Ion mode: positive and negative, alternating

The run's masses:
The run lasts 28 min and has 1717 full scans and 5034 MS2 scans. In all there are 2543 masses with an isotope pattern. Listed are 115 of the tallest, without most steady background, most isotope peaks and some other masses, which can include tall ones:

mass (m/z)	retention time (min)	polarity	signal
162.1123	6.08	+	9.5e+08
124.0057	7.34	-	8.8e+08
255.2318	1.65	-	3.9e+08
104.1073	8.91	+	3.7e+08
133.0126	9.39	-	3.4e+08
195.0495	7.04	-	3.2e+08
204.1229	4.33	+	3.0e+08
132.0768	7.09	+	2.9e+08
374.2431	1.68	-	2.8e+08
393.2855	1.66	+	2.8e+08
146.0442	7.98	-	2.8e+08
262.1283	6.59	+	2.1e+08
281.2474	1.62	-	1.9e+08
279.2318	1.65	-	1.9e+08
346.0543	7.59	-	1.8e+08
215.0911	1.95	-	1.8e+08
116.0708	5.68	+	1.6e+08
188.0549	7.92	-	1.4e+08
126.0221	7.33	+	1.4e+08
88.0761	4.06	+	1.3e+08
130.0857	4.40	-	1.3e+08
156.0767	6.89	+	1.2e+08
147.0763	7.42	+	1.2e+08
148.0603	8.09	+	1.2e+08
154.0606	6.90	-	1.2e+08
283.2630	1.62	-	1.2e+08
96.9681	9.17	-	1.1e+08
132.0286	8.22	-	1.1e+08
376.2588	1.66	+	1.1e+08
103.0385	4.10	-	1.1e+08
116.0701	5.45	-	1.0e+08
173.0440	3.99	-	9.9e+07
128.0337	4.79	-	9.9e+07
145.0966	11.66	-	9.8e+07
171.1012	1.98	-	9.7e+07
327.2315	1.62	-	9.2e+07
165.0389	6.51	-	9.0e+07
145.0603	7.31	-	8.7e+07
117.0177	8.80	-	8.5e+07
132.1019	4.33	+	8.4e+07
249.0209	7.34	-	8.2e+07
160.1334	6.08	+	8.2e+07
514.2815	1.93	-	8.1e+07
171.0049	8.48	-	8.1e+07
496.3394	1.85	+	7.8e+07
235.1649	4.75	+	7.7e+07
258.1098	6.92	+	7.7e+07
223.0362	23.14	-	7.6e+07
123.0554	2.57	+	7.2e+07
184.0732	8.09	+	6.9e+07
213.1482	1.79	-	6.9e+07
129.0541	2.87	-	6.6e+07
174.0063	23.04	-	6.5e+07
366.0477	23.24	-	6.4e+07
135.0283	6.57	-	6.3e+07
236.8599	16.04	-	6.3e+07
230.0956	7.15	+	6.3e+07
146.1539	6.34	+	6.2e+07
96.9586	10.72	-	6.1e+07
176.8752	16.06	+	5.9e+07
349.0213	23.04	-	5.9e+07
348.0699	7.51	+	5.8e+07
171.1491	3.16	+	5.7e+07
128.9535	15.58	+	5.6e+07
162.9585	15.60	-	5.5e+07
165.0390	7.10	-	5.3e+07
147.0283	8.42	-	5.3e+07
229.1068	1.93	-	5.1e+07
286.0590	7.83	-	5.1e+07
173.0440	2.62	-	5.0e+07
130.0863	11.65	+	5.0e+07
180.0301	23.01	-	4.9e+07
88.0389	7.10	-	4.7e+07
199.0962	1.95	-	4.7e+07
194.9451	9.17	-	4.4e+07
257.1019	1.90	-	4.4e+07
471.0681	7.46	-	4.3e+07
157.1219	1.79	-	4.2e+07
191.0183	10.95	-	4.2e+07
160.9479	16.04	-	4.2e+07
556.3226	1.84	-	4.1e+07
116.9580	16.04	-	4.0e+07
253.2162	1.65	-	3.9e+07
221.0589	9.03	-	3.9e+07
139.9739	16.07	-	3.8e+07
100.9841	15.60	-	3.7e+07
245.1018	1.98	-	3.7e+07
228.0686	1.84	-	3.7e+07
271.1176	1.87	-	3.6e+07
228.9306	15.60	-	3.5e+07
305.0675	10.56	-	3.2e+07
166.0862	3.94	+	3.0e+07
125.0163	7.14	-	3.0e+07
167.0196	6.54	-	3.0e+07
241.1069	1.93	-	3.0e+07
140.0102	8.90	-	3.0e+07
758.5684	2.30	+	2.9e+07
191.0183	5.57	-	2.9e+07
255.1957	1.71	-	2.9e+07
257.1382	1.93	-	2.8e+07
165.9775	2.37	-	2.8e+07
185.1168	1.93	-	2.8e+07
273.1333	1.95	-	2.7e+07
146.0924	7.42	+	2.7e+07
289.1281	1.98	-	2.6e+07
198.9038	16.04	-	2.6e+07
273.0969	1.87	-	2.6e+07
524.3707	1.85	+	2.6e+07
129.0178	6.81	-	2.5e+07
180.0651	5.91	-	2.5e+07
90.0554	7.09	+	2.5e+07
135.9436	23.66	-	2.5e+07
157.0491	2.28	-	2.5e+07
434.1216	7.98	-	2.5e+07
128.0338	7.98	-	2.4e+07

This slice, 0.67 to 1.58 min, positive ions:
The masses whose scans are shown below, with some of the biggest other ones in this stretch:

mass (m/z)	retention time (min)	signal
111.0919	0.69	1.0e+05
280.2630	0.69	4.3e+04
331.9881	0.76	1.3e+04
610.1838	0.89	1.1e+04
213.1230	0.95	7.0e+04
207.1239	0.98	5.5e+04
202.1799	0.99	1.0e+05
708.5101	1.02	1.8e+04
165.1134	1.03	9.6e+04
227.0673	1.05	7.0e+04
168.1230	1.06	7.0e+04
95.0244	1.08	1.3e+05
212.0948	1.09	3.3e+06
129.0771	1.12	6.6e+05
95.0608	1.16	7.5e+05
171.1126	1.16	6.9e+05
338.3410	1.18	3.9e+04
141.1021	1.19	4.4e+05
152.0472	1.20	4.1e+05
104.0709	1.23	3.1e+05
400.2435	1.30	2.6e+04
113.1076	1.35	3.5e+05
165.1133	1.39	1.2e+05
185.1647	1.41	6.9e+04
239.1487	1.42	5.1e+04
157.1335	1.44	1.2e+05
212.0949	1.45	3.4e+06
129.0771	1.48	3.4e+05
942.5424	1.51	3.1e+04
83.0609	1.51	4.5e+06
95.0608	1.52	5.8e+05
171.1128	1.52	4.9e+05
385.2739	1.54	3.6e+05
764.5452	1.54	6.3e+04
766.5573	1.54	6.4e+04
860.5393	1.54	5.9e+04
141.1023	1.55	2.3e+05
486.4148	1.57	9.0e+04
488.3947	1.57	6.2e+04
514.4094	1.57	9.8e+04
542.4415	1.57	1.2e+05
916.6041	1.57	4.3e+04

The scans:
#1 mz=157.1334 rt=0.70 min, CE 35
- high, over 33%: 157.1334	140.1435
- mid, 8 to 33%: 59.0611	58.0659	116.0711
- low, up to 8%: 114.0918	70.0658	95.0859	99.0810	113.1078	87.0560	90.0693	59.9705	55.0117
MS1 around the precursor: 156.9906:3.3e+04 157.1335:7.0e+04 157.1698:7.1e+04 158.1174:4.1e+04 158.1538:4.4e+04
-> Tentative composition C8H17N2O+. Estimated probability 0.61. The spectrum may be mixed.
Peaks:
- m/z 157.1334 C8H17N2O+ (precursor)
- m/z 114.0918 C6H12NO+
- m/z 113.1078 C6H13N2+
- m/z 99.0810 C6H11O+
- m/z 95.0859 C7H11+
- m/z 87.0560 C3H7N2O+
- m/z 70.0658 C4H8N+
- m/z 59.0611 C2H7N2+
- m/z 58.0659 C3H8N+

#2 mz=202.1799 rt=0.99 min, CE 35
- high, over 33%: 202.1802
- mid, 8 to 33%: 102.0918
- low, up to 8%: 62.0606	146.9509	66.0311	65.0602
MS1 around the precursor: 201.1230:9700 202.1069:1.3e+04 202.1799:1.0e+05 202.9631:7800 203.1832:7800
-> Likely 4-Hydroxy-1-(2-hydroxyethyl)-2,2,6,6-tetramethylpiperidine, CC1(C)CC(O)CC(C)(C)N1CCO (C11H23NO2, [M+H]+). Estimated probability 0.73.
Ranked candidates for C11H23NO2 [M+H]+:
- 4-Hydroxy-1-(2-hydroxyethyl)-2,2,6,6-tetramethylpiperidine, CC1(C)CC(O)CC(C)(C)N1CCO 0.73
- other 0.27
Peaks:
- m/z 202.1802 C11H24NO2+ (precursor)
- m/z 102.0918 C5H12NO+
- m/z 62.0606 C2H8NO+

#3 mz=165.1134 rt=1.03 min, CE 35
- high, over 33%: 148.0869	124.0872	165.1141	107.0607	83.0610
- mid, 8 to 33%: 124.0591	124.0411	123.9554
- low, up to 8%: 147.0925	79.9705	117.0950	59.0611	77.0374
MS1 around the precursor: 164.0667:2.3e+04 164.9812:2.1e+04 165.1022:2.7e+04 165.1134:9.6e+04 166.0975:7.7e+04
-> The ion is C8H13N4+. Estimated probability 1.00.
Peaks:
- m/z 165.1141 C8H13N4+ (precursor)
- m/z 148.0869 C8H10N3+
- m/z 124.0872 C6H10N3+
- m/z 107.0607 C6H7N2+
- m/z 83.0610 C4H7N2+
- m/z 77.0374 C6H5+
- m/z 59.0611 C2H7N2+

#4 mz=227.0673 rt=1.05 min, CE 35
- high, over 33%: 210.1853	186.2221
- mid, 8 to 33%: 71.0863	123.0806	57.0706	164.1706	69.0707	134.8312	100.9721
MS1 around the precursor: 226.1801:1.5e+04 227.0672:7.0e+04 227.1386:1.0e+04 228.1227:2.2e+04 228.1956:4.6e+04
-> Small ions: 71.0863 C5H11+, 69.0707 C5H9+, 57.0706 C4H9+.

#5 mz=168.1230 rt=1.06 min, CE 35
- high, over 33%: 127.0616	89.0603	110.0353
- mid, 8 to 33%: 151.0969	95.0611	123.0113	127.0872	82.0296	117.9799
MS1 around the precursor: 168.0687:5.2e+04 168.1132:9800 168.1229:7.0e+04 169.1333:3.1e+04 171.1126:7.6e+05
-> The ion is C6H18NO4+. The spectrum may be mixed.

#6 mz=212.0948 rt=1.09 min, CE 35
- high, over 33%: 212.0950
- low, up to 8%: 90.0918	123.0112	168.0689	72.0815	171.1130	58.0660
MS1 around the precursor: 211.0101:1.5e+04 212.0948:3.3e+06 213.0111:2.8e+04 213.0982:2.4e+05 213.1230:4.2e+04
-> The ion is C7H18NO4S+. Estimated probability 1.00.
Peaks:
- m/z 212.0950 C7H18NO4S+ (precursor)
- m/z 168.0689 C5H14NO3S+
- m/z 123.0112 C3H7O3S+
- m/z 90.0918 C4H12NO+
- m/z 72.0815 C4H10N+
- m/z 58.0660 C3H8N+

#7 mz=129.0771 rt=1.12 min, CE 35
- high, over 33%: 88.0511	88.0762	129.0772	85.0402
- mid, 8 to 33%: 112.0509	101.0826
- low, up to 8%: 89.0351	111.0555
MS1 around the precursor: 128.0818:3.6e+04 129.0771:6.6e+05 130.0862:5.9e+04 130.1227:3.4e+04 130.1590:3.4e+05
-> The ion is C4H9N4O+. Estimated probability 0.96. Likely class: Carboxylic acids and derivatives.
Peaks:
- m/z 129.0772 C4H9N4O+ (precursor)
- m/z 112.0509 C4H6N3O+
- m/z 85.0402 C3H5N2O+

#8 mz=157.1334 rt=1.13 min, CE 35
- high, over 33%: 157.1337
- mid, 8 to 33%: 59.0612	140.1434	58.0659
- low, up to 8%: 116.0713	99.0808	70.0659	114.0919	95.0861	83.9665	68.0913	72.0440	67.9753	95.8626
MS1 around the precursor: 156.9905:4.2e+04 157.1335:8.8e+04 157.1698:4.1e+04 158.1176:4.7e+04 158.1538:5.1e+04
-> Tentative composition C8H17N2O+. Estimated probability 0.61. The spectrum may be mixed.
Peaks:
- m/z 157.1337 C8H17N2O+ (precursor)
- m/z 114.0919 C6H12NO+
- m/z 99.0808 C6H11O+
- m/z 95.0861 C7H11+
- m/z 72.0440 C3H6NO+
- m/z 70.0659 C4H8N+
- m/z 59.0612 C2H7N2+
- m/z 58.0659 C3H8N+

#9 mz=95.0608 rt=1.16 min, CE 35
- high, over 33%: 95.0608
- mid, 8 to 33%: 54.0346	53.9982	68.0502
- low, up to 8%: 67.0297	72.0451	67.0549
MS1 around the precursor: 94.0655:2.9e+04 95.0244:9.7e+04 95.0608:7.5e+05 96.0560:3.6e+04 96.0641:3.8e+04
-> The ion is C5H7N2+. Estimated probability 1.00.
Peaks:
- m/z 95.0608 C5H7N2+ (precursor)
- m/z 68.0502 C4H6N+
- m/z 67.0297 C3H3N2+
- m/z 54.0346 C3H4N+

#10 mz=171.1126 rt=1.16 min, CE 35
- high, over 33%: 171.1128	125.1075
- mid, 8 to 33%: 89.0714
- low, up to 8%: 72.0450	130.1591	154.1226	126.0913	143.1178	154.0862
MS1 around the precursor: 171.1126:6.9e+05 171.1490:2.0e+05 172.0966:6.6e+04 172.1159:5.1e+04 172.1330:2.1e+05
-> The ion is C8H15N2O2+. Estimated probability 0.99.
Peaks:
- m/z 171.1128 C8H15N2O2+ (precursor)
- m/z 154.0862 C8H12NO2+
- m/z 143.1178 C7H15N2O+
- m/z 126.0913 C7H12NO+
- m/z 125.1075 C7H13N2+
- m/z 89.0714 C3H9N2O+
- m/z 72.0450 C3H6NO+

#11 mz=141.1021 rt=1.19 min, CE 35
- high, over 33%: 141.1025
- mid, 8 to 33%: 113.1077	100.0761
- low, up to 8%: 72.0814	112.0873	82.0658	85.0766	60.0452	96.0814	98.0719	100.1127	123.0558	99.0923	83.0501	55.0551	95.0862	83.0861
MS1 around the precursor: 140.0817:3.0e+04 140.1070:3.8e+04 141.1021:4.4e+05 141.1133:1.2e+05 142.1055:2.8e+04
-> The ion is C7H13N2O+. Estimated probability 0.99.
Peaks:
- m/z 141.1025 C7H13N2O+ (precursor)
- m/z 113.1077 C6H13N2+
- m/z 100.0761 C5H10NO+
- m/z 99.0923 C5H11N2+
- m/z 96.0814 C6H10N+
- m/z 85.0766 C4H9N2+
- m/z 83.0861 C6H11+
- m/z 83.0501 C5H7O+
- m/z 82.0658 C5H8N+
- m/z 72.0814 C4H10N+
- m/z 60.0452 C2H6NO+
- m/z 55.0551 C4H7+

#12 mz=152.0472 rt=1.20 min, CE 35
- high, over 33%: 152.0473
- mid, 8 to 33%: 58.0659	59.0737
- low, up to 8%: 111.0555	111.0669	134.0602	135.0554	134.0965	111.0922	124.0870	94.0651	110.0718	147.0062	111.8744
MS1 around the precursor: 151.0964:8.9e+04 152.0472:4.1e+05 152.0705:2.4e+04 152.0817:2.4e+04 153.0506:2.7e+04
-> The ion is C6H11KNO+. This ion alone may not settle the call. Estimated probability 0.98.
Peaks:
- m/z 152.0473 C6H11KNO+ (precursor)
- m/z 94.0651 C6H8N+
- m/z 58.0659 C3H8N+

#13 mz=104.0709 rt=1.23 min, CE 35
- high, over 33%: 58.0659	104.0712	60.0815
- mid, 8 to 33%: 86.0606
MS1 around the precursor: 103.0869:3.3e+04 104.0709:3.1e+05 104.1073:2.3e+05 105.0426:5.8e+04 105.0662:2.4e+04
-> The ion is C4H10NO2+. Estimated probability 0.98.
Ranked candidates for C4H9NO2 [M+H]+:
- 2-(dimethylamino)-2-hydroxyacetaldehyde, CN(C)C(O)C=O 0.22
- 1-amino-1-hydroxybutan-2-one, CCC(=O)C(N)O 0.11
- Dimethylglycine, CN(C)CC(=O)O 0.06
- N-Ethylglycine, CCNCC(=O)O 0.05
- other 0.56
Peaks:
- m/z 104.0712 C4H10NO2+ (precursor)
- m/z 86.0606 C4H8NO+
- m/z 60.0815 C3H10N+
- m/z 58.0659 C3H8N+

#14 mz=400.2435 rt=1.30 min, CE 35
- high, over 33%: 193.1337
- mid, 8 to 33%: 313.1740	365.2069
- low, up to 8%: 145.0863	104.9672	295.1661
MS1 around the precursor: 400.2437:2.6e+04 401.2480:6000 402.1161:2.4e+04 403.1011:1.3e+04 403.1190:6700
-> Ranked ion formulas (unconfirmed): C19H34N3O6+, score 0.31.

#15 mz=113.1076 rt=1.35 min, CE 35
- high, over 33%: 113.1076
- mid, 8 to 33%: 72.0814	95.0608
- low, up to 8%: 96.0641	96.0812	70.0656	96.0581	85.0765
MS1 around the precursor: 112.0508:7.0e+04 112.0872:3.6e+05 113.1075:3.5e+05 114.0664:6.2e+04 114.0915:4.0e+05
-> The ion is C6H13N2+.

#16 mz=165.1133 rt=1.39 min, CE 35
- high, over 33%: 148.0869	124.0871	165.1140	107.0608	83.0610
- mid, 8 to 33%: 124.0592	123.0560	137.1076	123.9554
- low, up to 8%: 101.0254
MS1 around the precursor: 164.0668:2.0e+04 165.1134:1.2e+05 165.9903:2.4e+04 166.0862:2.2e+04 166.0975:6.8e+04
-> The ion is C8H13N4+. Estimated probability 1.00.
Peaks:
- m/z 165.1140 C8H13N4+ (precursor)
- m/z 148.0869 C8H10N3+
- m/z 124.0871 C6H10N3+
- m/z 107.0608 C6H7N2+
- m/z 83.0610 C4H7N2+

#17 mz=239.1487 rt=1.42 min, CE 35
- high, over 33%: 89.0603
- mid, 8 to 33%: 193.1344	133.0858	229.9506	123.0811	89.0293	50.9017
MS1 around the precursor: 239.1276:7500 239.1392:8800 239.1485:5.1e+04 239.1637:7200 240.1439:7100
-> [M+H]+ of C10H22O6; probably pentaethylene glycol, OCCOCCOCCOCCOCCO or a near isomer. Estimated probability 0.71. Likely class: Organooxygen compounds.
Ranked candidates for C10H22O6 [M+H]+:
- pentaethylene glycol, OCCOCCOCCOCCOCCO 0.27
- other 0.73
Peaks:
- m/z 133.0858 C6H13O3+
- m/z 123.0811 C8H11O+
- m/z 89.0603 C4H9O2+

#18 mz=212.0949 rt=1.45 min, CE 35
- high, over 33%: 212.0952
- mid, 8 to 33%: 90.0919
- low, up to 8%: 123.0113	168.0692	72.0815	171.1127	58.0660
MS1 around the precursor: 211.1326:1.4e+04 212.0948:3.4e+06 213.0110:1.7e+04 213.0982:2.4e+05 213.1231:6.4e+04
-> The ion is C7H18NO4S+. Estimated probability 1.00. Likely class: Organic sulfonic acids and derivatives.
Peaks:
- m/z 212.0952 C7H18NO4S+ (precursor)
- m/z 168.0692 C5H14NO3S+
- m/z 123.0113 C3H7O3S+
- m/z 90.0919 C4H12NO+
- m/z 72.0815 C4H10N+
- m/z 58.0660 C3H8N+

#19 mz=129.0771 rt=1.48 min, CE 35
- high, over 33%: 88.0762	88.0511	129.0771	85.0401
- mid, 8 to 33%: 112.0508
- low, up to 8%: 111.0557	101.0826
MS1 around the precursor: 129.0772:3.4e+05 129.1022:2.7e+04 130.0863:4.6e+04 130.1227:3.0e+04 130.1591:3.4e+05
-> The ion is C4H9N4O+. Estimated probability 0.96. Likely class: Carboxylic acids and derivatives.
Peaks:
- m/z 129.0771 C4H9N4O+ (precursor)
- m/z 112.0508 C4H6N3O+
- m/z 85.0401 C3H5N2O+

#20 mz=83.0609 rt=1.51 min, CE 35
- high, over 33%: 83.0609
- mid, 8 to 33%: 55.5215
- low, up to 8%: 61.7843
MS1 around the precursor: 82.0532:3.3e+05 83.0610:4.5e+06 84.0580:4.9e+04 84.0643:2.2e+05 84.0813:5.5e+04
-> The ion is C4H7N2+. May be an in-source fragment.

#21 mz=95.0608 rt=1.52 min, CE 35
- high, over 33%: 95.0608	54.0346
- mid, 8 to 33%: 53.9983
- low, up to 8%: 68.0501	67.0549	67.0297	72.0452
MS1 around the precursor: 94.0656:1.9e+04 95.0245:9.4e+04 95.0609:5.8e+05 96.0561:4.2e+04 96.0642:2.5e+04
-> The ion is C5H7N2+. Estimated probability 1.00.
Peaks:
- m/z 95.0608 C5H7N2+ (precursor)
- m/z 68.0501 C4H6N+
- m/z 67.0297 C3H3N2+
- m/z 54.0346 C3H4N+

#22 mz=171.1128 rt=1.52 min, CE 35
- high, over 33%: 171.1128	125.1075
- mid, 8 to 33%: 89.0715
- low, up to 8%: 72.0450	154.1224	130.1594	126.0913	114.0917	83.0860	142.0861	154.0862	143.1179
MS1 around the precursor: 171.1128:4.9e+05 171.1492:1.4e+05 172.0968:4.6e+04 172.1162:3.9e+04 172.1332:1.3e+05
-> The ion is C8H15N2O2+. Estimated probability 0.99.
Peaks:
- m/z 171.1128 C8H15N2O2+ (precursor)
- m/z 154.0862 C8H12NO2+
- m/z 143.1179 C7H15N2O+
- m/z 142.0861 C7H12NO2+
- m/z 126.0913 C7H12NO+
- m/z 125.1075 C7H13N2+
- m/z 114.0917 C6H12NO+
- m/z 89.0715 C3H9N2O+
- m/z 83.0860 C6H11+
- m/z 72.0450 C3H6NO+

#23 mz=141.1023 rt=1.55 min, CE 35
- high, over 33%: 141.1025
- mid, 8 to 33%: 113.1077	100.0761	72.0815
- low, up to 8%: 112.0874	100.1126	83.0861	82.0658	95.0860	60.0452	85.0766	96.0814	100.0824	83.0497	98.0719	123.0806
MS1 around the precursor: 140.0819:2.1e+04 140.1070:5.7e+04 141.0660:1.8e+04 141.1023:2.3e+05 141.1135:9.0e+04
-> The ion is C7H13N2O+. Estimated probability 0.99.
Peaks:
- m/z 141.1025 C7H13N2O+ (precursor)
- m/z 113.1077 C6H13N2+
- m/z 100.0761 C5H10NO+
- m/z 96.0814 C6H10N+
- m/z 85.0766 C4H9N2+
- m/z 83.0861 C6H11+
- m/z 83.0497 C5H7O+
- m/z 82.0658 C5H8N+
- m/z 72.0815 C4H10N+
- m/z 60.0452 C2H6NO+

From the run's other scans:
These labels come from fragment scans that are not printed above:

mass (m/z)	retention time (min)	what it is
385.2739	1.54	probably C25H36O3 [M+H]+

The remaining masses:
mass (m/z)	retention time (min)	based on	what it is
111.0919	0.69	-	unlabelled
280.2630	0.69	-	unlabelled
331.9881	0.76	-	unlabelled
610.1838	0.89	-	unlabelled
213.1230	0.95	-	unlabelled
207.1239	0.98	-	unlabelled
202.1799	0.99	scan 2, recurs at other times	likely 4-Hydroxy-1-(2-hydroxyethyl)-2,2,6,6-tetramethylpiperidine, C11H23NO2 [M+H]+, usually a lab contaminant (perhaps background, or a peak's tail)
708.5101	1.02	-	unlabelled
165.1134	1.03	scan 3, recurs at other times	C8H13N4+ (perhaps background, or a peak's tail)
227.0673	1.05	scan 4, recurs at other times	unlabelled (perhaps background, or a peak's tail)
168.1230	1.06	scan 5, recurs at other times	probably C6H18NO4+ (the spectrum may be mixed) (perhaps background, or a peak's tail)
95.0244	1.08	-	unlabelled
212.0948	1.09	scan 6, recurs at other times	C7H18NO4S+ (perhaps background, or a peak's tail)
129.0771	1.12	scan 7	C4H9N4O+
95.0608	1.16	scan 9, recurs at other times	C5H7N2+ (perhaps background, or a peak's tail)
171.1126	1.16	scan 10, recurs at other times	C8H15N2O2+ (perhaps background, or a peak's tail)
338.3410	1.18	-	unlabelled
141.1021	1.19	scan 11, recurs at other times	C7H13N2O+ (perhaps background, or a peak's tail)
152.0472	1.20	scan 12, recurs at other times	probably C6H11KNO+ (perhaps background, or a peak's tail)
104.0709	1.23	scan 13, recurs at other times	C4H10NO2+ (perhaps background, or a peak's tail)
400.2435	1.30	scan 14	unlabelled
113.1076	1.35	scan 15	probably C6H13N2+
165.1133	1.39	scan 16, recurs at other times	C8H13N4+ (perhaps background, or a peak's tail)
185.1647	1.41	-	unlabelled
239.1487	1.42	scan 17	likely pentaethylene glycol or an isomer, C10H22O6 [M+H]+, usually a lab contaminant
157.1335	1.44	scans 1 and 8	tentatively C8H17N2O+ (the spectrum may be mixed)
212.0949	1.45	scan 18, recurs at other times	C7H18NO4S+ (perhaps background, or a peak's tail)
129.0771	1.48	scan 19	C4H9N4O+
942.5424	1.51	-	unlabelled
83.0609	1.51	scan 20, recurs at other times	probably C4H7N2+ (perhaps background, or a peak's tail)
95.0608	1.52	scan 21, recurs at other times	C5H7N2+ (perhaps background, or a peak's tail)
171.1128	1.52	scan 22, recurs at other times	C8H15N2O2+ (perhaps background, or a peak's tail)
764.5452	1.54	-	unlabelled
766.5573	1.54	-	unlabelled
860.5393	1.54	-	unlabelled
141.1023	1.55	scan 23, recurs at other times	C7H13N2O+ (perhaps background, or a peak's tail)
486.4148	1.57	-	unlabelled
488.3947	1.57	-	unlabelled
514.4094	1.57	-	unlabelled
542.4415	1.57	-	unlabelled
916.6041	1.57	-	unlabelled